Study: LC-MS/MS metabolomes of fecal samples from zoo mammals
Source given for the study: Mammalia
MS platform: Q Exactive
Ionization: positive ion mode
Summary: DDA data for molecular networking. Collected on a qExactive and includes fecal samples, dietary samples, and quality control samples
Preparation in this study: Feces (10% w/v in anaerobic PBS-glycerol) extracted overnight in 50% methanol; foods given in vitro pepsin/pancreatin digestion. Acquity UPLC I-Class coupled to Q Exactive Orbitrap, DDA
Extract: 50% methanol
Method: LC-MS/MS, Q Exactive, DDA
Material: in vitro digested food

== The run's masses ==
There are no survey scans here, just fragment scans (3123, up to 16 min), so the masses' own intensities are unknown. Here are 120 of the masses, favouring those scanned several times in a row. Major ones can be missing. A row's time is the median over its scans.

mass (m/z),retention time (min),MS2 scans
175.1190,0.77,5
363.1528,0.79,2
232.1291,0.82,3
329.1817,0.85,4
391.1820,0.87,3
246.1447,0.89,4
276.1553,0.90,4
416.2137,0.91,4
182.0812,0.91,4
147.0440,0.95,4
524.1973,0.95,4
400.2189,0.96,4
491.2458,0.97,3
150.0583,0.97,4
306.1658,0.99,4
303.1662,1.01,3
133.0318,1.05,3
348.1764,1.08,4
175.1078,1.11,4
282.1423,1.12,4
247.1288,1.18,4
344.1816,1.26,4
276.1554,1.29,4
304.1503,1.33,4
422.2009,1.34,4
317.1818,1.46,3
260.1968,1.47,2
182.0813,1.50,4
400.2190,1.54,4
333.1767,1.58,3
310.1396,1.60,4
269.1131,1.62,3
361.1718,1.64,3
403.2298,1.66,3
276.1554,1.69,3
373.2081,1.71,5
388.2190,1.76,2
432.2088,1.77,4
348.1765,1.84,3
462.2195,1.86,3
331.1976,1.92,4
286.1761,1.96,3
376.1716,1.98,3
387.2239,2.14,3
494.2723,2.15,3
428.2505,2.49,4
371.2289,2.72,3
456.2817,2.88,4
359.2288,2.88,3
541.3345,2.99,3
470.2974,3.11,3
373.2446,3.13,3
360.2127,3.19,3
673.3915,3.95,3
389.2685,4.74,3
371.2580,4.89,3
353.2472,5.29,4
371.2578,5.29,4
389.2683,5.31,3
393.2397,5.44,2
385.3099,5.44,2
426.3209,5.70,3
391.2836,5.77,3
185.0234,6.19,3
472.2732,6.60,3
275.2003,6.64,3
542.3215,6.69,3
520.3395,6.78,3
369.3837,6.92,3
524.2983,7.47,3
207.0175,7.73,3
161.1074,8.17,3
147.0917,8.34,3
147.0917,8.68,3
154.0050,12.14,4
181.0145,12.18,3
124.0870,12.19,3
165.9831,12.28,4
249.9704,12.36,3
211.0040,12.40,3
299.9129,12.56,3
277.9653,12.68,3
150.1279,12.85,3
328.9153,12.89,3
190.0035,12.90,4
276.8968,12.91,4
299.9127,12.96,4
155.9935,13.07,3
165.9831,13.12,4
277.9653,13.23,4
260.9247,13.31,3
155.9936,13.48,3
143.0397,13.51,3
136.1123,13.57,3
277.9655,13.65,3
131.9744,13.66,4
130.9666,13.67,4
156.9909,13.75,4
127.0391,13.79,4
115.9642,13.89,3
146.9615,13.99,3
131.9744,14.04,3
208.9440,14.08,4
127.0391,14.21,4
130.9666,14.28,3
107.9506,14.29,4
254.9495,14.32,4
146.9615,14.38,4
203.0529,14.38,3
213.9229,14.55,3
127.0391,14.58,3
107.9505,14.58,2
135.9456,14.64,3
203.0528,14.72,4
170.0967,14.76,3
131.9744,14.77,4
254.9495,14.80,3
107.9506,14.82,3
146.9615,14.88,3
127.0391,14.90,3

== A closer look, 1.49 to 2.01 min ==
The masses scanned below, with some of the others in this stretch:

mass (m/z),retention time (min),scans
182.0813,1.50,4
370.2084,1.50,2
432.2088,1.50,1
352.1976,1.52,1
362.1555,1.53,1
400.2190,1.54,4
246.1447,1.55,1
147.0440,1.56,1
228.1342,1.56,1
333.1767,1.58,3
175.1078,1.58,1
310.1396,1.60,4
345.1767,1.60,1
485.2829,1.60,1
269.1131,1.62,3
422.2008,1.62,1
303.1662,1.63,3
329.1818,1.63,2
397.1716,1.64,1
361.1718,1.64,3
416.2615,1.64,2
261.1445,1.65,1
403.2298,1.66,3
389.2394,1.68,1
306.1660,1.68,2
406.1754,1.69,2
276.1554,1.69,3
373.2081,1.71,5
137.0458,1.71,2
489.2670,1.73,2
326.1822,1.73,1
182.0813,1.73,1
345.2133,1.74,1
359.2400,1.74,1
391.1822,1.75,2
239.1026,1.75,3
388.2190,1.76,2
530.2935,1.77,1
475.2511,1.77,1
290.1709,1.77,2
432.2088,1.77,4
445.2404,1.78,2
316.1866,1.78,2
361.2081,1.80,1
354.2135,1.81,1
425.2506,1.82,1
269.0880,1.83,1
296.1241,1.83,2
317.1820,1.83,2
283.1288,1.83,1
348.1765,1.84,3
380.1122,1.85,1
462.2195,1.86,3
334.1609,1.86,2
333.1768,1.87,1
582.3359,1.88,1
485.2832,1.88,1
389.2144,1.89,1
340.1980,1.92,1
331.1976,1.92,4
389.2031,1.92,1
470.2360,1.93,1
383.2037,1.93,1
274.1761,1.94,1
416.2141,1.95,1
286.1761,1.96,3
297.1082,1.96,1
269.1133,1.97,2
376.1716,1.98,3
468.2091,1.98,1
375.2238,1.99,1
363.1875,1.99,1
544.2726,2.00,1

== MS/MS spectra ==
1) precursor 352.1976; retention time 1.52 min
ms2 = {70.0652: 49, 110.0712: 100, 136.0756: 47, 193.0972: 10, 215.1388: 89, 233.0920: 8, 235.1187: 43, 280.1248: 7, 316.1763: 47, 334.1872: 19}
Tentatively CC(C)C(NC(=O)C1CCCN1C(=O)C(N)Cc1cnc[nH]1)C(=O)O or a related isomer (C16H25N5O4, [M+H]+). Estimated probability 0.50.
Candidates for C16H25N5O4 [M+H]+, with the chance of each: CC(C)C(NC(=O)C1CCCN1C(=O)C(N)Cc1cnc[nH]1)C(=O)O: 35%; CC(C)C(NC(=O)C(Cc1cnc[nH]1)NC(=O)C1CCCN1)C(=O)O: 8%; none of these: 57%
Annotated peaks: 70.0652: C4H8N+; 110.0712: C5H8N3+; 136.0756: C8H10NO+; 193.0972: C10H13N2O2+ (loss of C6H13N3O2); 215.1388: C10H19N2O3+ (loss of C6H7N3O); 233.0920: C12H13N2O3+ (loss of C4H13N3O); 235.1187: C11H15N4O2+ (loss of C5H11NO2); 316.1763: C16H22N5O2+ (loss of 2 H2O); 334.1872: C16H24N5O3+ (loss of H2O)

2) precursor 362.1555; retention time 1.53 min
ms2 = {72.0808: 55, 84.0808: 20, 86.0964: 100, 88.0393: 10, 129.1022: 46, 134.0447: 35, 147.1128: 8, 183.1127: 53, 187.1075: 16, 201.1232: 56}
C14H24N3O8+; most likely C14H23N3O8 as [M+H]+. No structure assigned. Estimated probability 0.99. Class: Polypeptides.
Candidates for C14H23N3O8 [M+H]+, with the chance of each: Leu-Asp-Asp, CC(C)CC(N)C(=O)NC(CC(=O)O)C(=O)NC(CC(=O)O)C(=O)O: 6%; Ile-Asp-Asp, CCC(C)C(N)C(=O)NC(CC(=O)O)C(=O)NC(CC(=O)O)C(=O)O: 5%; none of these: 89%
Annotated peaks: 72.0808: C4H10N+; 84.0808: C5H10N+; 86.0964: C5H12N+; 88.0393: C3H6NO2+; 129.1022: C6H13N2O+; 134.0447: C4H8NO4+; 147.1128: C6H15N2O2+; 183.1127: C9H15N2O2+ (loss of C5H9NO6); 187.1075: C8H15N2O3+ (loss of C6H9NO5); 201.1232: C9H17N2O3+ (loss of C5H7NO5)

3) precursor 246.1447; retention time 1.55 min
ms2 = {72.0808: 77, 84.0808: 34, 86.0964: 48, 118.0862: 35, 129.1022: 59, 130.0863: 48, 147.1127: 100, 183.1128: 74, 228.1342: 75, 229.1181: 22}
The ion is C10H20N3O4+. Estimated probability 1.00. Class: Carboxylic acids and derivatives. May be an in-source fragment.
Annotated peaks: 72.0808: C4H10N+ (loss of C6H10N2O4); 84.0808: C5H10N+ (loss of C5H10N2O4); 86.0964: C5H12N+ (loss of C5H8N2O4); 118.0862: C5H12NO2+ (loss of C5H8N2O2); 129.1022: C6H13N2O+ (loss of C4H7NO3); 130.0863: C6H12NO2+ (loss of C4H8N2O2); 147.1127: C6H15N2O2+ (loss of C4H5NO2); 183.1128: C9H15N2O2+ (loss of CH5NO2); 228.1342: C10H18N3O3+ (loss of H2O); 229.1181: C10H17N2O4+ (loss of NH3)

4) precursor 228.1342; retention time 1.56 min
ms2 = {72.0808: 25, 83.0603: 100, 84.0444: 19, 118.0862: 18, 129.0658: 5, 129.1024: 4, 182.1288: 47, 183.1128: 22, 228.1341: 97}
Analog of Pyroglutamylvaline (CC(C)C(NC(=O)C1CCC(=O)N1)C(=O)O); mass difference -0.9840, +HN -O. (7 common, 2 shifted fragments) Ion C10H18N3O3+, neutral C10H17N3O3. Treat the relationship as a lead only.
Annotated peaks: 72.0808: C4H10N+ (loss of C6H8N2O3); 83.0603: C4H7N2+ (loss of C6H11NO3); 84.0444: C4H6NO+ (loss of C6H12N2O2); 118.0862: C5H12NO2+ (loss of C5H6N2O); 129.0658: C5H9N2O2+ (loss of C5H9NO); 182.1288: C9H16N3O+ (loss of CH2O2); 183.1128: C9H15N2O2+ (loss of CH3NO); 228.1341: C10H18N3O3+ precursor

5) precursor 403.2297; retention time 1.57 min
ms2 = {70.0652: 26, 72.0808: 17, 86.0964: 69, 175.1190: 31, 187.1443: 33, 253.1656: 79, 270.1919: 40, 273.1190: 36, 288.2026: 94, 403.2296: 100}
C16H31N6O6+; most likely C16H30N6O6 as [M+H]+. No structure assigned. Estimated probability 0.91. Class: Polypeptides.
Candidates for C16H30N6O6 [M+H]+, with the chance of each: Arg-Ile-Asp, CCC(C)C(NC(=O)C(N)CCCN=C(N)N)C(=O)NC(CC(=O)O)C(=O)O: 9%; Arg-Leu-Asp, CC(C)CC(NC(=O)C(N)CCCN=C(N)N)C(=O)NC(CC(=O)O)C(=O)O: 9%; none of these: 82%
Annotated peaks: 70.0652: C4H8N+; 72.0808: C4H10N+; 86.0964: C5H12N+; 175.1190: C6H15N4O2+; 187.1443: C9H19N2O2+; 253.1656: C12H21N4O2+ (loss of C4H10N2O4); 270.1919: C12H24N5O2+ (loss of C4H7NO4); 273.1190: C10H17N4O5+ (loss of C6H14N2O); 288.2026: C12H26N5O3+ (loss of C4H5NO3); 403.2296: C16H31N6O6+ precursor

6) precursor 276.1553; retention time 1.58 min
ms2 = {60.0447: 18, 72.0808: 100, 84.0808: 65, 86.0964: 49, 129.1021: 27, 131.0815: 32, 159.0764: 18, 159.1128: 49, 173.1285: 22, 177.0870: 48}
C11H22N3O5+; most likely C11H21N3O5 as [M+H]+. No structure assigned. Estimated probability 0.96.
Annotated peaks: 60.0447: C2H6NO+; 72.0808: C4H10N+; 84.0808: C5H10N+ (loss of C6H12N2O5); 86.0964: C5H12N+ (loss of C6H10N2O5); 129.1021: C6H13N2O+ (loss of C5H9NO4); 131.0815: C5H11N2O2+ (loss of C6H11NO3); 159.0764: C6H11N2O3+ (loss of C5H11NO2); 159.1128: C7H15N2O2+ (loss of C4H7NO3); 173.1285: C8H17N2O2+ (loss of C3H5NO3); 177.0870: C6H13N2O4+ (loss of C5H9NO)

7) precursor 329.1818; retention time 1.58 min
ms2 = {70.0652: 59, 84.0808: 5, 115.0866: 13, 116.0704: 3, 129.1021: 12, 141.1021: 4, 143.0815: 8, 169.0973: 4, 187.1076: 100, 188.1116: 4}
Tentatively CC(N)C(=O)NC(C)C(=O)N1CCCC1C(=O)NC(C)C(=O)O or a related isomer (C14H24N4O5, [M+H]+). Estimated probability 0.52. Class: Polypeptides.
Candidates for C14H24N4O5 [M+H]+, with the chance of each: CC(N)C(=O)NC(C)C(=O)N1CCCC1C(=O)NC(C)C(=O)O: 36%; none of these: 64%
Annotated peaks: 70.0652: C4H8N+; 84.0808: C5H10N+; 115.0866: C5H11N2O+; 129.1021: C6H13N2O+; 143.0815: C6H11N2O2+ (loss of C8H14N2O3); 187.1076: C8H15N2O3+ (loss of C6H10N2O2)

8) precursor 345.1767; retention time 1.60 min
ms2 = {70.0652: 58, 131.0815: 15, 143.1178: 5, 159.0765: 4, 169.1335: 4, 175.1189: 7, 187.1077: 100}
C14H25N4O6+; most likely C14H24N4O6 as [M+H]+. No structure assigned. Estimated probability 0.97. Class: Polypeptides.
Candidates for C14H24N4O6 [M+H]+, with the chance of each: CC(NC(=O)C1CCCN1C(=O)C(NC(=O)CN)C(C)O)C(=O)O (in silico): 13%; CC(NC(=O)C1CCCN1C(=O)C(C)NC(=O)C(N)CO)C(=O)O (in silico): 5%; CC(N)C(=O)NC(CO)C(=O)N1CCCC1C(=O)NC(C)C(=O)O (in silico): 3%; none of these: 79%
Annotated peaks: 70.0652: C4H8N+; 131.0815: C5H11N2O2+; 143.1178: C7H15N2O+; 159.0765: C6H11N2O3+ (loss of C8H14N2O3); 169.1335: C9H17N2O+ (loss of C5H8N2O5); 175.1189: C6H15N4O2+ (loss of C8H10O4); 187.1077: C8H15N2O3+ (loss of C6H10N2O3)

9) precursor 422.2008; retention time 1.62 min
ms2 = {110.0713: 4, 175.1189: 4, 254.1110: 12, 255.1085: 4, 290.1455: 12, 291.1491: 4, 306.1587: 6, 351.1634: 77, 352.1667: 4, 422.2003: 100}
C17H29N5NaO6+; most likely C17H29N5O6 as [M+Na]+. No structure assigned. Estimated probability 0.93.
Candidates for C17H29N5O6 [M+Na]+, with the chance of each: CC(N)C(=O)NC(C)C(=O)NC(C)C(=O)N1CCCC1C(=O)NC(C)C(=O)O: 48%; none of these: 52%
Annotated peaks: 110.0713: C5H8N3+; 175.1189: C6H15N4O2+; 254.1110: C9H17N3NaO4+ (loss of C8H12N2O2); 255.1085: C10H15N4O4+ (loss of C7H14NNaO2); 290.1455: C10H20N5O5+ (loss of C7H9NaO); 351.1634: C14H24N4NaO5+ (loss of C3H5NO); 422.2003: C17H29N5NaO6+ precursor

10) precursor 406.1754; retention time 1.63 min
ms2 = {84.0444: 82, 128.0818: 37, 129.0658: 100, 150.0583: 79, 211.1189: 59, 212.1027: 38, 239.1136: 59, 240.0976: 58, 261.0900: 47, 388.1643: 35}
Tentatively Gln-Gln-Met, CSCCC(NC(=O)C(CCC(N)=O)NC(=O)C(N)CCC(N)=O)C(=O)O or a related isomer (C15H27N5O6S, [M+H]+). Estimated probability 0.53. Class: Polypeptides.
Annotated peaks: 84.0444: C4H6NO+; 128.0818: C5H10N3O+; 129.0658: C5H9N2O2+; 150.0583: C5H12NO2S+; 211.1189: C9H15N4O2+ (loss of C6H13NO4S); 212.1027: C9H14N3O3+ (loss of C6H14N2O3S); 239.1136: C10H15N4O3+ (loss of C5H13NO3S); 240.0976: C10H14N3O4+ (loss of C5H14N2O2S); 261.0900: C10H17N2O4S+ (loss of C5H11N3O2); 388.1643: C15H26N5O5S+ (loss of H2O)

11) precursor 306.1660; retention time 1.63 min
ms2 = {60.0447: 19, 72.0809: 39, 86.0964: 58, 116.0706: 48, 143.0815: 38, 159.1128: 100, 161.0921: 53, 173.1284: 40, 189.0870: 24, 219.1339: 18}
C12H24N3O6+; most likely C12H23N3O6 as [M+H]+. No structure assigned. Estimated probability 0.97.
Annotated peaks: 60.0447: C2H6NO+; 72.0809: C4H10N+; 86.0964: C5H12N+; 116.0706: C5H10NO2+ (loss of C7H14N2O4); 143.0815: C6H11N2O2+ (loss of C6H13NO4); 159.1128: C7H15N2O2+ (loss of C5H9NO4); 161.0921: C6H13N2O3+ (loss of C6H11NO3); 173.1284: C8H17N2O2+ (loss of C4H7NO4); 189.0870: C7H13N2O4+ (loss of C5H11NO2); 219.1339: C9H19N2O4+ (loss of C3H5NO2)

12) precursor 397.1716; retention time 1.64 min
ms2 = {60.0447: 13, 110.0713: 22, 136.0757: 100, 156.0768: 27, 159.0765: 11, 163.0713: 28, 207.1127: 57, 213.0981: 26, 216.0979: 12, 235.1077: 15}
C17H25N4O7+; most likely C17H24N4O7 as [M+H]+. No structure assigned. Estimated probability 0.98. Class: Polypeptides.
Candidates for C17H24N4O7 [M+H]+, with the chance of each: CC(NC(=O)C(N)Cc1ccc(O)cc1)C(=O)NC(CO)C(=O)NCC(=O)O (in silico): 16%; none of these: 84%
Annotated peaks: 60.0447: C2H6NO+; 110.0713: C5H8N3+; 136.0757: C8H10NO+; 156.0768: C6H10N3O2+; 159.0765: C6H11N2O3+; 163.0713: C5H11N2O4+; 207.1127: C11H15N2O2+ (loss of C6H10N2O5); 213.0981: C8H13N4O3+ (loss of C9H12O4); 216.0979: C8H14N3O4+ (loss of C9H11NO3); 235.1077: C12H15N2O3+ (loss of C5H10N2O4)

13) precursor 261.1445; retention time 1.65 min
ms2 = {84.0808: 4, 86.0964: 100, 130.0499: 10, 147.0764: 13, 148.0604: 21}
[M+H]+ of Leu-Glu (C11H20N2O5); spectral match. CC(C)CC(N)C(=O)NC(CCC(=O)O)C(=O)O Isomers are not excluded. Class: Organic acids and derivatives / Carboxylic acids and derivatives.
Annotated peaks: 84.0808: C5H10N+ (loss of C6H11NO5); 86.0964: C5H12N+ (loss of C6H9NO5); 130.0499: C5H8NO3+ (loss of C6H13NO2); 147.0764: C5H11N2O3+ (loss of C6H10O2); 148.0604: C5H10NO4+ (loss of C6H11NO)

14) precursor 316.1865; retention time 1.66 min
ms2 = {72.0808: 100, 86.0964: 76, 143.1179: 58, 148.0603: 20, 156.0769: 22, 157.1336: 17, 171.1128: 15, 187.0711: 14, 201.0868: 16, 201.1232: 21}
C14H26N3O5+; most likely C14H25N3O5 as [M+H]+. No structure assigned. Estimated probability 0.95.
Annotated peaks: 72.0808: C4H10N+; 86.0964: C5H12N+; 143.1179: C7H15N2O+ (loss of C7H11NO4); 148.0603: C5H10NO4+ (loss of C9H16N2O); 156.0769: C6H10N3O2+ (loss of C8H16O3); 157.1336: C8H17N2O+ (loss of C6H9NO4); 171.1128: C8H15N2O2+ (loss of C6H11NO3); 187.0711: C7H11N2O4+ (loss of C7H15NO); 201.0868: C8H13N2O4+ (loss of C6H13NO); 201.1232: C9H17N2O3+ (loss of C5H9NO2)

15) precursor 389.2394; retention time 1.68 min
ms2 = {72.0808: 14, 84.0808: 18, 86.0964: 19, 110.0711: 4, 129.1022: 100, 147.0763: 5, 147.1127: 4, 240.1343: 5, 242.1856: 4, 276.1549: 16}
C17H33N4O6+; most likely C17H32N4O6 as [M+H]+. No structure assigned. Estimated probability 0.95.
Candidates for C17H32N4O6 [M+H]+, with the chance of each: Lys-Glu-Ile, CCC(C)C(NC(=O)C(CCC(=O)O)NC(=O)C(N)CCCCN)C(=O)O: 8%; Lys-Glu-Leu, CC(C)CC(NC(=O)C(CCC(=O)O)NC(=O)C(N)CCCCN)C(=O)O: 8%; none of these: 84%
Annotated peaks: 72.0808: C4H10N+; 84.0808: C5H10N+; 86.0964: C5H12N+; 110.0711: C5H8N3+; 129.1022: C6H13N2O+; 147.0763: C5H11N2O3+; 147.1127: C6H15N2O2+; 240.1343: C11H18N3O3+ (loss of C6H15NO3); 242.1856: C12H24N3O2+ (loss of C5H9NO4); 276.1549: C11H22N3O5+ (loss of C6H11NO)

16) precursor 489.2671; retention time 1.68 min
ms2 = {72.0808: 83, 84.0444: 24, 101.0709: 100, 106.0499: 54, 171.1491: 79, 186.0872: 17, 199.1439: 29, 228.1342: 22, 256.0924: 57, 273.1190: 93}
C20H37N6O8+; most likely C20H36N6O8 as [M+H]+. No structure assigned. Estimated probability 0.84. Class: Carboxylic acids and derivatives. A better scan would help confirm this.
Candidates for C20H36N6O8 [M+H]+, with the chance of each: CC(NC(=O)C(NC(=O)C(N)C(C)C)C(C)C)C(=O)NC(CC(N)=O)C(=O)NC(CO)C(=O)O (in silico): 14%; none of these: 86%
Annotated peaks: 72.0808: C4H10N+; 84.0444: C4H6NO+; 101.0709: C4H9N2O+; 106.0499: C3H8NO3+; 171.1491: C9H19N2O+; 186.0872: C7H12N3O3+; 199.1439: C10H19N2O2+; 228.1342: C10H18N3O3+; 256.0924: C10H14N3O5+; 273.1190: C10H17N4O5+

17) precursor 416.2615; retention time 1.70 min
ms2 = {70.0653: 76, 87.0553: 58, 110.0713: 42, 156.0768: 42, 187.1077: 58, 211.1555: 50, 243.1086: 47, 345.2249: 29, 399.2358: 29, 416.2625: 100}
C17H34N7O5+; most likely C17H33N7O5 as [M+H]+. No structure assigned. Estimated probability 0.83.
Candidates for C17H33N7O5 [M+H]+, with the chance of each: CC(NC(=O)C(C)NC(=O)C(CCCN=C(N)N)NC(=O)C(N)C(C)C)C(=O)O: 8%; CC(NC(=O)C(C)NC(=O)C(NC(=O)C(N)CCCNC(=N)N)C(C)C)C(=O)O (in silico): 5%; none of these: 87%
Annotated peaks: 70.0653: C4H8N+; 87.0553: C3H7N2O+; 110.0713: C5H8N3+; 156.0768: C6H10N3O2+; 187.1077: C8H15N2O3+; 211.1555: C10H19N4O+; 243.1086: C9H15N4O4+ (loss of C8H19N3O); 345.2249: C14H29N6O4+ (loss of C3H5NO); 399.2358: C17H31N6O5+ (loss of NH3); 416.2625: C17H34N7O5+ precursor

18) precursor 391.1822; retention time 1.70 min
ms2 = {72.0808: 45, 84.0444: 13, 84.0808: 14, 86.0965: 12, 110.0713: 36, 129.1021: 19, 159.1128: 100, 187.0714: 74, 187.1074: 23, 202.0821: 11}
C15H27N4O8+; most likely C15H26N4O8 as [M+H]+. No structure assigned. Estimated probability 0.94. Class: Polypeptides.
Candidates for C15H26N4O8 [M+H]+, with the chance of each: CC(C)C(NC(=O)C(N)CO)C(=O)NC(CCC(=O)O)C(=O)NCC(=O)O (in silico): 18%; AS-I toxin, CC(C)C(NC(=O)C(N)CO)C(=O)NCC(=O)NC(CCC(=O)O)C(=O)O: 3%; none of these: 79%
Annotated peaks: 72.0808: C4H10N+; 84.0444: C4H6NO+; 84.0808: C5H10N+; 86.0965: C5H12N+; 110.0713: C5H8N3+; 129.1021: C6H13N2O+; 159.1128: C7H15N2O2+; 187.0714: C7H11N2O4+; 187.1074: C8H15N2O3+; 202.0821: C7H12N3O4+ (loss of C8H15NO4)

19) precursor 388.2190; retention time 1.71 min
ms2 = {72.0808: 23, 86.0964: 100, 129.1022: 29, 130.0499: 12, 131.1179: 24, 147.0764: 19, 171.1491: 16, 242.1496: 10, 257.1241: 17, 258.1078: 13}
Tentatively Leu-Gln-Gln, CC(C)CC(N)C(=O)NC(CCC(N)=O)C(=O)NC(CCC(N)=O)C(=O)O or a related isomer (C16H29N5O6, [M+H]+). Estimated probability 0.52. Class: Polypeptides.
Candidates for C16H29N5O6 [M+H]+, with the chance of each: Leu-Gln-Gln, CC(C)CC(N)C(=O)NC(CCC(N)=O)C(=O)NC(CCC(N)=O)C(=O)O: 12%; none of these: 88%
Annotated peaks: 72.0808: C4H10N+; 86.0964: C5H12N+; 129.1022: C6H13N2O+; 130.0499: C5H8NO3+; 131.1179: C6H15N2O+; 147.0764: C5H11N2O3+; 171.1491: C9H19N2O+; 242.1496: C11H20N3O3+ (loss of C5H10N2O3); 257.1241: C10H17N4O4+ (loss of C6H13NO2); 258.1078: C10H16N3O5+ (loss of C6H14N2O)

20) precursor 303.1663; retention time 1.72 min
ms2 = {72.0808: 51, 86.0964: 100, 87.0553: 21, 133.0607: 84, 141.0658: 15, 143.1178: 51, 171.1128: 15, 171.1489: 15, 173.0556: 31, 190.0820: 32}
C12H23N4O5+; most likely C12H22N4O5 as [M+H]+. No structure assigned. Estimated probability 0.95. Class: Polypeptides.
Annotated peaks: 72.0808: C4H10N+; 86.0964: C5H12N+; 87.0553: C3H7N2O+; 133.0607: C4H9N2O3+ (loss of C8H14N2O2); 141.0658: C6H9N2O2+ (loss of C6H14N2O3); 143.1178: C7H15N2O+ (loss of C5H8N2O4); 171.1128: C8H15N2O2+ (loss of C4H8N2O3); 171.1489: C9H19N2O+ (loss of C3H4N2O4); 173.0556: C6H9N2O4+ (loss of C6H14N2O); 190.0820: C6H12N3O4+ (loss of C6H11NO)

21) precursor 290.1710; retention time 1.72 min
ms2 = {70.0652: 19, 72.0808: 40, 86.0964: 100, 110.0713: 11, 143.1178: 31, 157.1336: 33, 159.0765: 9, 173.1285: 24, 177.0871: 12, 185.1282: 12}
C12H24N3O5+; most likely C12H23N3O5 as [M+H]+. No structure assigned. Estimated probability 0.96.
Candidates for C12H23N3O5 [M+H]+, with the chance of each: Leu-Ala-Ser, CC(C)CC(N)C(=O)NC(C)C(=O)NC(CO)C(=O)O: 15%; none of these: 85%
Annotated peaks: 70.0652: C4H8N+; 72.0808: C4H10N+; 86.0964: C5H12N+; 110.0713: C5H8N3+ (loss of C7H16O5); 143.1178: C7H15N2O+ (loss of C5H9NO4); 157.1336: C8H17N2O+ (loss of C4H7NO4); 159.0765: C6H11N2O3+ (loss of C6H13NO2); 173.1285: C8H17N2O2+ (loss of C4H7NO3); 177.0871: C6H13N2O4+ (loss of C6H11NO); 185.1282: C9H17N2O2+ (loss of C3H7NO3)

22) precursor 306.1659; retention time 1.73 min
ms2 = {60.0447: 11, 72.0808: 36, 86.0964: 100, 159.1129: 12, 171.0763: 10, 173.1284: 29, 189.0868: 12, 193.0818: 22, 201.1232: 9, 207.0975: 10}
C12H24N3O6+; most likely C12H23N3O6 as [M+H]+. No structure assigned. Estimated probability 0.98. Class: Polypeptides.
Candidates for C12H23N3O6 [M+H]+, with the chance of each: Leu-Ser-Ser, CC(C)CC(N)C(=O)NC(CO)C(=O)NC(CO)C(=O)O: 39%; Ile-Ser-Ser, CCC(C)C(N)C(=O)NC(CO)C(=O)NC(CO)C(=O)O: 8%; none of these: 53%
Annotated peaks: 60.0447: C2H6NO+; 72.0808: C4H10N+; 86.0964: C5H12N+; 159.1129: C7H15N2O2+ (loss of C5H9NO4); 171.0763: C7H11N2O3+ (loss of C5H13NO3); 173.1284: C8H17N2O2+ (loss of C4H7NO4); 189.0868: C7H13N2O4+ (loss of C5H11NO2); 193.0818: C6H13N2O5+ (loss of C6H11NO); 201.1232: C9H17N2O3+ (loss of C3H7NO3); 207.0975: C7H15N2O5+ (loss of C5H9NO)

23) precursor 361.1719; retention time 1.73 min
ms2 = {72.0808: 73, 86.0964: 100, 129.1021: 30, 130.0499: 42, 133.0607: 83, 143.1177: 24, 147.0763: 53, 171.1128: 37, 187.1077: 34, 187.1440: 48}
C14H25N4O7+; most likely C14H24N4O7 as [M+H]+. No structure assigned. Estimated probability 0.95.
Candidates for C14H24N4O7 [M+H]+, with the chance of each: Glu-Val-Asn, CC(C)C(NC(=O)C(N)CCC(=O)O)C(=O)NC(CC(N)=O)C(=O)O: 9%; Glu-Asn-Val, CC(C)C(NC(=O)C(CC(N)=O)NC(=O)C(N)CCC(=O)O)C(=O)O: 3%; none of these: 88%
Annotated peaks: 72.0808: C4H10N+; 86.0964: C5H12N+; 129.1021: C6H13N2O+; 130.0499: C5H8NO3+; 133.0607: C4H9N2O3+; 143.1177: C7H15N2O+; 147.0763: C5H11N2O3+; 171.1128: C8H15N2O2+ (loss of C6H10N2O5); 187.1077: C8H15N2O3+ (loss of C6H10N2O4); 187.1440: C9H19N2O2+ (loss of C5H6N2O5)

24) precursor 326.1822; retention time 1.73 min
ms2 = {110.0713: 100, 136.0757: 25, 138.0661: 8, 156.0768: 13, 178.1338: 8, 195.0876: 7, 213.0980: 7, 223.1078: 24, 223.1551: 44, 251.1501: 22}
C14H24N5O4+; most likely C14H23N5O4 as [M+H]+. No structure assigned. Estimated probability 0.95. Class: Polypeptides.
Annotated peaks: 110.0713: C5H8N3+; 136.0757: C8H10NO+ (loss of C6H14N4O3); 138.0661: C6H8N3O+ (loss of C8H16N2O3); 156.0768: C6H10N3O2+ (loss of C8H14N2O2); 178.1338: C10H16N3+ (loss of C4H8N2O4); 195.0876: C8H11N4O2+ (loss of C6H13NO2); 213.0980: C8H13N4O3+ (loss of C6H11NO); 223.1078: C11H15N2O3+ (loss of C3H9N3O); 223.1551: C11H19N4O+ (loss of C3H5NO3); 251.1501: C12H19N4O2+ (loss of C2H5NO2)

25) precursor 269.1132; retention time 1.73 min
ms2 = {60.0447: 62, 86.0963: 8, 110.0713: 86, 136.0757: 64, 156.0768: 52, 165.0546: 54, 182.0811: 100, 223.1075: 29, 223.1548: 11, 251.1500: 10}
Tentatively Ser-Tyr, NC(CO)C(=O)NC(Cc1ccc(O)cc1)C(=O)O or a related isomer (C12H16N2O5, [M+H]+). Estimated probability 0.56. Class: Carboxylic acids and derivatives.
Annotated peaks: 60.0447: C2H6NO+; 86.0963: C5H12N+ (loss of C7H5NO5); 136.0757: C8H10NO+ (loss of C4H7NO4); 165.0546: C9H9O3+ (loss of C3H8N2O2); 182.0811: C9H12NO3+ (loss of C3H5NO2); 223.1075: C11H15N2O3+ (loss of CH2O2)

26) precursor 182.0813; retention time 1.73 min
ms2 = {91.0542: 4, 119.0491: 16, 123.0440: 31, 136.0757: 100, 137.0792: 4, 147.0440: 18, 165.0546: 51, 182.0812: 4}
Tyrosine, C9H11NO3, [M+H]+, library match (level 2). SMILES NC(Cc1ccc(O)cc1)C(=O)O. Class: Carboxylic acids and derivatives.
Annotated peaks: 91.0542: C7H7+ (loss of C2H5NO3); 119.0491: C8H7O+ (loss of CH5NO2); 123.0440: C7H7O2+ (loss of C2H5NO); 136.0757: C8H10NO+ (loss of CH2O2); 147.0440: C9H7O2+ (loss of H2O + NH3); 165.0546: C9H9O3+ (loss of NH3); 182.0812: C9H12NO3+ precursor

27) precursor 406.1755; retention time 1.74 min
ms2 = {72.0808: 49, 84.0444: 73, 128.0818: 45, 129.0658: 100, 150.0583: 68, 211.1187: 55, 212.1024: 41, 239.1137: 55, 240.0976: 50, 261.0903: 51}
C15H28N5O6S+; most likely C15H27N5O6S as [M+H]+. No structure assigned. Estimated probability 0.99.
Candidates for C15H27N5O6S [M+H]+, with the chance of each: Gln-Gln-Met, CSCCC(NC(=O)C(CCC(N)=O)NC(=O)C(N)CCC(N)=O)C(=O)O: 48%; none of these: 52%
Annotated peaks: 72.0808: C4H10N+; 84.0444: C4H6NO+; 128.0818: C5H10N3O+; 129.0658: C5H9N2O2+; 150.0583: C5H12NO2S+; 211.1187: C9H15N4O2+ (loss of C6H13NO4S); 212.1024: C9H14N3O3+ (loss of C6H14N2O3S); 239.1137: C10H15N4O3+ (loss of C5H13NO3S); 240.0976: C10H14N3O4+ (loss of C5H14N2O2S); 261.0903: C10H17N2O4S+ (loss of C5H11N3O2)

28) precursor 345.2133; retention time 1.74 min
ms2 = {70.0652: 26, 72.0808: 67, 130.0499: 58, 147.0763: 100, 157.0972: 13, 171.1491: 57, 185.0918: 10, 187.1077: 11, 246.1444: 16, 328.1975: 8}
Ion formula probably C15H29N4O5+. The call may need more than this one scan. Estimated probability 0.67.
Annotated peaks: 70.0652: C4H8N+; 72.0808: C4H10N+; 130.0499: C5H8NO3+; 147.0763: C5H11N2O3+ (loss of C10H18N2O2); 157.0972: C7H13N2O2+ (loss of C8H16N2O3); 171.1491: C9H19N2O+ (loss of C6H10N2O4); 185.0918: C8H13N2O3+ (loss of C7H16N2O2); 187.1077: C8H15N2O3+ (loss of C7H14N2O2); 246.1444: C10H20N3O4+ (loss of C5H9NO)

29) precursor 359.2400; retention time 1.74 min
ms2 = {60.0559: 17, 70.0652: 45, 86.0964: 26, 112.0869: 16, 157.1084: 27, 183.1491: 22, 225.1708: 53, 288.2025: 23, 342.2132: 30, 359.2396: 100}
C15H31N6O4+; most likely C15H30N6O4 as [M+H]+. No structure assigned. Estimated probability 0.96. Class: Polypeptides.
Candidates for C15H30N6O4 [M+H]+, with the chance of each: Arg-Leu-Ala, CC(C)CC(NC(=O)C(N)CCCN=C(N)N)C(=O)NC(C)C(=O)O: 16%; Arg-Ile-Ala, CCC(C)C(NC(=O)C(N)CCCN=C(N)N)C(=O)NC(C)C(=O)O: 9%; none of these: 75%
Annotated peaks: 70.0652: C4H8N+; 86.0964: C5H12N+; 112.0869: C5H10N3+; 157.1084: C6H13N4O+; 183.1491: C10H19N2O+ (loss of C5H12N4O3); 225.1708: C11H21N4O+ (loss of C4H10N2O3); 288.2025: C12H26N5O3+ (loss of C3H5NO); 342.2132: C15H28N5O4+ (loss of NH3); 359.2396: C15H31N6O4+ precursor

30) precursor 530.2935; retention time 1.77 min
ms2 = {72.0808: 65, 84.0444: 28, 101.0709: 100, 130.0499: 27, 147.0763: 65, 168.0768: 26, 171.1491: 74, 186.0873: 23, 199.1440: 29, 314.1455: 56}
Ion formula probably C22H40N7O8+. Estimated probability 0.55.
Annotated peaks: 72.0808: C4H10N+; 84.0444: C4H6NO+; 101.0709: C4H9N2O+; 130.0499: C5H8NO3+; 147.0763: C5H11N2O3+; 168.0768: C7H10N3O2+; 171.1491: C9H19N2O+; 186.0873: C7H12N3O3+; 199.1440: C10H19N2O2+; 314.1455: C12H20N5O5+

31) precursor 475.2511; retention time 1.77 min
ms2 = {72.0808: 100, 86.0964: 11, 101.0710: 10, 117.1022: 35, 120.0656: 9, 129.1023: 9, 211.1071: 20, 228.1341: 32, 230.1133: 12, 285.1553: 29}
C19H35N6O8+; most likely C19H34N6O8 as [M+H]+. No structure assigned. Estimated probability 0.89. Class: Polypeptides. A better scan would help confirm this.
Candidates for C19H34N6O8 [M+H]+, with the chance of each: CC(C)CC(NC(=O)C(CCC(N)=O)NC(=O)C(N)C(C)O)C(=O)NC(CC(N)=O)C(=O)O (in silico): 10%; CCC(C)C(NC(=O)C(CCC(N)=O)NC(=O)C(N)C(C)O)C(=O)NC(CC(N)=O)C(=O)O (in silico): 3%; none of these: 87%
Annotated peaks: 72.0808: C4H10N+; 86.0964: C5H12N+; 101.0710: C4H9N2O+; 117.1022: C5H13N2O+; 120.0656: C4H10NO3+; 129.1023: C6H13N2O+; 211.1071: C10H15N2O3+; 228.1341: C10H18N3O3+; 230.1133: C9H16N3O4+

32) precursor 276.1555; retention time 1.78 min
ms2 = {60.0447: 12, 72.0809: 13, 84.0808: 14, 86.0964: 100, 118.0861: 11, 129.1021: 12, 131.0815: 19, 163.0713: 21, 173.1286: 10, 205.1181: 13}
C11H22N3O5+; most likely C11H21N3O5 as [M+H]+. No structure assigned. Estimated probability 0.96.
Annotated peaks: 60.0447: C2H6NO+; 72.0809: C4H10N+; 84.0808: C5H10N+ (loss of C6H12N2O5); 86.0964: C5H12N+ (loss of C6H10N2O5); 118.0861: C5H12NO2+ (loss of C6H10N2O3); 129.1021: C6H13N2O+ (loss of C5H9NO4); 131.0815: C5H11N2O2+ (loss of C6H11NO3); 163.0713: C5H11N2O4+ (loss of C6H11NO); 173.1286: C8H17N2O2+ (loss of C3H5NO3); 205.1181: C8H17N2O4+ (loss of C3H5NO)

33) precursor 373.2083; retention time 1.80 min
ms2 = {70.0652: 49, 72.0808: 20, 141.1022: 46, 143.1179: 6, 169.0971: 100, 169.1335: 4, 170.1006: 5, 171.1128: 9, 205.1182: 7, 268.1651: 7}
The ion is C16H29N4O6+. Estimated probability 1.00. Class: Polypeptides.
Annotated peaks: 70.0652: C4H8N+; 72.0808: C4H10N+; 141.1022: C7H13N2O+; 143.1179: C7H15N2O+; 169.0971: C8H13N2O2+; 169.1335: C9H17N2O+; 171.1128: C8H15N2O2+; 205.1182: C8H17N2O4+ (loss of C8H12N2O2); 268.1651: C13H22N3O3+ (loss of C3H7NO3)

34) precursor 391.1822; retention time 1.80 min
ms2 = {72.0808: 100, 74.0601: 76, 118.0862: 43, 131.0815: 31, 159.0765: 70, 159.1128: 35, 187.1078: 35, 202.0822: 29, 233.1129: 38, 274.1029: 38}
C15H27N4O8+; most likely C15H26N4O8 as [M+H]+. No structure assigned. Estimated probability 1.00.
Candidates for C15H26N4O8 [M+H]+, with the chance of each: CC(C)C(NC(=O)C(CC(=O)O)NC(=O)CNC(=O)C(N)C(C)O)C(=O)O (in silico): 14%; CC(N)C(=O)NC(CO)C(=O)NC(CC(=O)O)C(=O)NC(C(=O)O)C(C)C (in silico): 3%; none of these: 83%
Annotated peaks: 72.0808: C4H10N+; 74.0601: C3H8NO+; 118.0862: C5H12NO2+; 131.0815: C5H11N2O2+; 159.0765: C6H11N2O3+; 159.1128: C7H15N2O2+; 187.1078: C8H15N2O3+; 202.0822: C7H12N3O4+ (loss of C8H15NO4); 233.1129: C9H17N2O5+ (loss of C6H10N2O3); 274.1029: C10H16N3O6+ (loss of C5H11NO2)

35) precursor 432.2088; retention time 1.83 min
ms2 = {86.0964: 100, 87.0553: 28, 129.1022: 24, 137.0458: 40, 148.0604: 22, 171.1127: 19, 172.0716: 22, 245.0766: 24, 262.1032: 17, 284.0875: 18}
C17H30N5O8+; most likely C17H29N5O8 as [M+H]+. No structure assigned. Estimated probability 0.98. Class: Polypeptides.
Candidates for C17H29N5O8 [M+H]+, with the chance of each: CCC(C)C(N)C(=O)NCC(=O)NC(CC(N)=O)C(=O)NC(CCC(=O)O)C(=O)O (in silico): 10%; none of these: 90%
Annotated peaks: 86.0964: C5H12N+; 87.0553: C3H7N2O+; 129.1022: C6H13N2O+; 137.0458: C5H5N4O+; 148.0604: C5H10NO4+; 171.1127: C8H15N2O2+; 172.0716: C6H10N3O3+; 245.0766: C9H13N2O6+ (loss of C8H17N3O2); 262.1032: C9H16N3O6+ (loss of C8H14N2O2); 284.0875: C11H14N3O6+ (loss of C6H16N2O2)

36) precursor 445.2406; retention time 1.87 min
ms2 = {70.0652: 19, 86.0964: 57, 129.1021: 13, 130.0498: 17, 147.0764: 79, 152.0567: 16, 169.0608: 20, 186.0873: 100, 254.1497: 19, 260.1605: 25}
C18H33N6O7+; most likely C18H32N6O7 as [M+H]+. No structure assigned. Estimated probability 0.98. Class: Polypeptides.
Annotated peaks: 70.0652: C4H8N+; 86.0964: C5H12N+; 129.1021: C6H13N2O+; 130.0498: C5H8NO3+; 147.0764: C5H11N2O3+; 152.0567: C5H6N5O+; 169.0608: C7H9N2O3+; 186.0873: C7H12N3O3+; 254.1497: C12H20N3O3+ (loss of C6H13N3O4); 260.1605: C11H22N3O4+ (loss of C7H11N3O3)

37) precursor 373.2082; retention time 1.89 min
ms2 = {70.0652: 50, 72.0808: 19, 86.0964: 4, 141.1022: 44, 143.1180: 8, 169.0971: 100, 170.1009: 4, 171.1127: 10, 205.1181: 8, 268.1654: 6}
The ion is C16H29N4O6+. Estimated probability 1.00. Class: Polypeptides.
Annotated peaks: 70.0652: C4H8N+; 72.0808: C4H10N+; 86.0964: C5H12N+; 141.1022: C7H13N2O+; 143.1180: C7H15N2O+; 169.0971: C8H13N2O2+; 171.1127: C8H15N2O2+; 205.1181: C8H17N2O4+ (loss of C8H12N2O2); 268.1654: C13H22N3O3+ (loss of C3H7NO3)

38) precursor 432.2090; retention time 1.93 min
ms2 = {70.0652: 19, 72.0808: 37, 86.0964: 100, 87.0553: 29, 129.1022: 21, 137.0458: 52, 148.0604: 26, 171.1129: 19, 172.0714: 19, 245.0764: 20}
C17H30N5O8+; most likely C17H29N5O8 as [M+H]+. No structure assigned. Estimated probability 0.97. Class: Polypeptides.
Candidates for C17H29N5O8 [M+H]+, with the chance of each: CCC(C)C(N)C(=O)NCC(=O)NC(CC(N)=O)C(=O)NC(CCC(=O)O)C(=O)O (in silico): 10%; none of these: 90%
Annotated peaks: 70.0652: C4H8N+; 72.0808: C4H10N+; 86.0964: C5H12N+; 87.0553: C3H7N2O+; 129.1022: C6H13N2O+; 137.0458: C5H5N4O+; 148.0604: C5H10NO4+; 171.1129: C8H15N2O2+; 172.0714: C6H10N3O3+; 245.0764: C9H13N2O6+ (loss of C8H17N3O2)

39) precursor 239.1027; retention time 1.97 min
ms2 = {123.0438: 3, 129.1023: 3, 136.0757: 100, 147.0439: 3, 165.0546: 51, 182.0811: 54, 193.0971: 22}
Level 2: Gly-Tyr | C11H14N2O4 | [M+H]+ | NCC(O)=NC(Cc1ccc(O)cc1)C(=O)O. Compound class: Organic acids and derivatives > Carboxylic acids and derivatives.
Annotated peaks: 123.0438: C7H7O2+ (loss of C4H8N2O2); 136.0757: C8H10NO+ tyrosine immonium; 147.0439: C9H7O2+ (loss of C2H8N2O2); 165.0546: C9H9O3+ (*C(Cc1ccc(O)cc1)C(=O)O); 182.0811: C9H12NO3+ (loss of C2H3NO); 193.0971: C10H13N2O2+ (loss of CH2O2)

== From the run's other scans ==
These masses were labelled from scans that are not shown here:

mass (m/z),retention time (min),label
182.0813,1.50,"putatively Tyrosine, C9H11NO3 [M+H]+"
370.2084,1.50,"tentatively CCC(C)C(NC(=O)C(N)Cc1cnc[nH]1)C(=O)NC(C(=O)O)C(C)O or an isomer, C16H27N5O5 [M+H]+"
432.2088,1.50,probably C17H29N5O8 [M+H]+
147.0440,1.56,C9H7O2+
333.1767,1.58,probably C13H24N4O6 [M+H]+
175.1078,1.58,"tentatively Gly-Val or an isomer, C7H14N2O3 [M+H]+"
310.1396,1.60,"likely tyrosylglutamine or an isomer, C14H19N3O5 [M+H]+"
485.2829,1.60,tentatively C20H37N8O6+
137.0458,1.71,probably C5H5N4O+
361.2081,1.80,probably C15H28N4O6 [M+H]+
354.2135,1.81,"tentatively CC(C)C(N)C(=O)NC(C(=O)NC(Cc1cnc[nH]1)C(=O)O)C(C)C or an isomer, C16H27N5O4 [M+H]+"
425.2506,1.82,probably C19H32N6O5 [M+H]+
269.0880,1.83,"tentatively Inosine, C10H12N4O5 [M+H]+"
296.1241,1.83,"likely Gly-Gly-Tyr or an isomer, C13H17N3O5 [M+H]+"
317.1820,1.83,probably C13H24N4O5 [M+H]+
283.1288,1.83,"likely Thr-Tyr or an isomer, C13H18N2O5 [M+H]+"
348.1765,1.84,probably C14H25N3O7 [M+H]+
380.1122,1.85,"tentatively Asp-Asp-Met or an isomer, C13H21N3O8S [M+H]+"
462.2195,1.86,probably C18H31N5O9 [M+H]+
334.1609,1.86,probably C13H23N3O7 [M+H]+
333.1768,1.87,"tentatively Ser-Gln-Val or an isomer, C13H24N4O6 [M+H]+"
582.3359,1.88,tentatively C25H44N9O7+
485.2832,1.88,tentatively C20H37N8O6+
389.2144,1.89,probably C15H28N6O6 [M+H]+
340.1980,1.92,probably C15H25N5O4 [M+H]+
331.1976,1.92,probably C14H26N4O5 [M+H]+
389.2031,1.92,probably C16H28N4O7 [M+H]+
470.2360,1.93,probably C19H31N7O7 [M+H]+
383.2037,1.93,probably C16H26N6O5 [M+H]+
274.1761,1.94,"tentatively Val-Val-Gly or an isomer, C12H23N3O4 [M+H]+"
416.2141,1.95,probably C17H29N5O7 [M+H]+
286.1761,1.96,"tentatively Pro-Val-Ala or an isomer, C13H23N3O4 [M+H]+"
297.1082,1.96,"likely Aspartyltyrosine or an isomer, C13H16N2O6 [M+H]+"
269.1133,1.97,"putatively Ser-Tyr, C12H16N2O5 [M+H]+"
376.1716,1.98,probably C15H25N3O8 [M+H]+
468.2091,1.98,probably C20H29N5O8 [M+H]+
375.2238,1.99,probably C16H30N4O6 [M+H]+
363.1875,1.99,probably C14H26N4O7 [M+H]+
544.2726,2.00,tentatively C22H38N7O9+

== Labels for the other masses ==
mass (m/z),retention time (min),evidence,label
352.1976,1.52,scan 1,"tentatively CC(C)C(NC(=O)C1CCCN1C(=O)C(N)Cc1cnc[nH]1)C(=O)O or an isomer, C16H25N5O4 [M+H]+"
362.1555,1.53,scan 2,probably C14H23N3O8 [M+H]+
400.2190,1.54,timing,probably [M+H]+ of the molecule that gives 422.2008 (C17H29N5O6)
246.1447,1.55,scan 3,C10H20N3O4+
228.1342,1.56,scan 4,C10H18N3O3+
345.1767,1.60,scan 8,probably C14H24N4O6 [M+H]+
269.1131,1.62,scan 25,"tentatively Ser-Tyr or an isomer, C12H16N2O5 [M+H]+"
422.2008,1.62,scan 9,probably C17H29N5O6 [M+Na]+
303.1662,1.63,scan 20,probably C12H22N4O5 [M+H]+
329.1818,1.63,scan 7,"tentatively CC(N)C(=O)NC(C)C(=O)N1CCCC1C(=O)NC(C)C(=O)O or an isomer, C14H24N4O5 [M+H]+"
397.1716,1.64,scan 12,probably C17H24N4O7 [M+H]+
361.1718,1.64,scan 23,probably C14H24N4O7 [M+H]+
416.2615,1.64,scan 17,probably C17H33N7O5 [M+H]+
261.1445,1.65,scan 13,"putatively Leu-Glu or an isomer, C11H20N2O5 [M+H]+"
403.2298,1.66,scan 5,probably C16H30N6O6 [M+H]+
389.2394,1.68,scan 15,probably C17H32N4O6 [M+H]+
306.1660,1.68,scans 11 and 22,probably C12H23N3O6 [M+H]+
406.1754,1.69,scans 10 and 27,"tentatively Gln-Gln-Met or an isomer, C15H27N5O6S [M+H]+"
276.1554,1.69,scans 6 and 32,probably C11H21N3O5 [M+H]+
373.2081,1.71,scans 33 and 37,C16H29N4O6+
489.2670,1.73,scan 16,probably C20H36N6O8 [M+H]+
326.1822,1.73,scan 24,probably C14H23N5O4 [M+H]+
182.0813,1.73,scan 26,"putatively Tyrosine, C9H11NO3 [M+H]+"
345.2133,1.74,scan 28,tentatively C15H29N4O5+
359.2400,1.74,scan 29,probably C15H30N6O4 [M+H]+
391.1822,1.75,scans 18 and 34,probably C15H26N4O8 [M+H]+
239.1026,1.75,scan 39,"putatively Gly-Tyr, C11H14N2O4 [M+H]+"
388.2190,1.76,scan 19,"tentatively Leu-Gln-Gln or an isomer, C16H29N5O6 [M+H]+"
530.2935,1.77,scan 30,tentatively C22H40N7O8+
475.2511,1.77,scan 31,probably C19H34N6O8 [M+H]+
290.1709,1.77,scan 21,probably C12H23N3O5 [M+H]+
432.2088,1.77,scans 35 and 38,probably C17H29N5O8 [M+H]+
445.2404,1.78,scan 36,probably C18H32N6O7 [M+H]+
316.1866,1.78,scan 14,probably C14H25N3O5 [M+H]+

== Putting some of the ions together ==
- At 1.62 min, 2 masses probably come from one molecule, C17H29N5O6: 422.2008 [M+Na]+ and 400.2190 [M+H]+.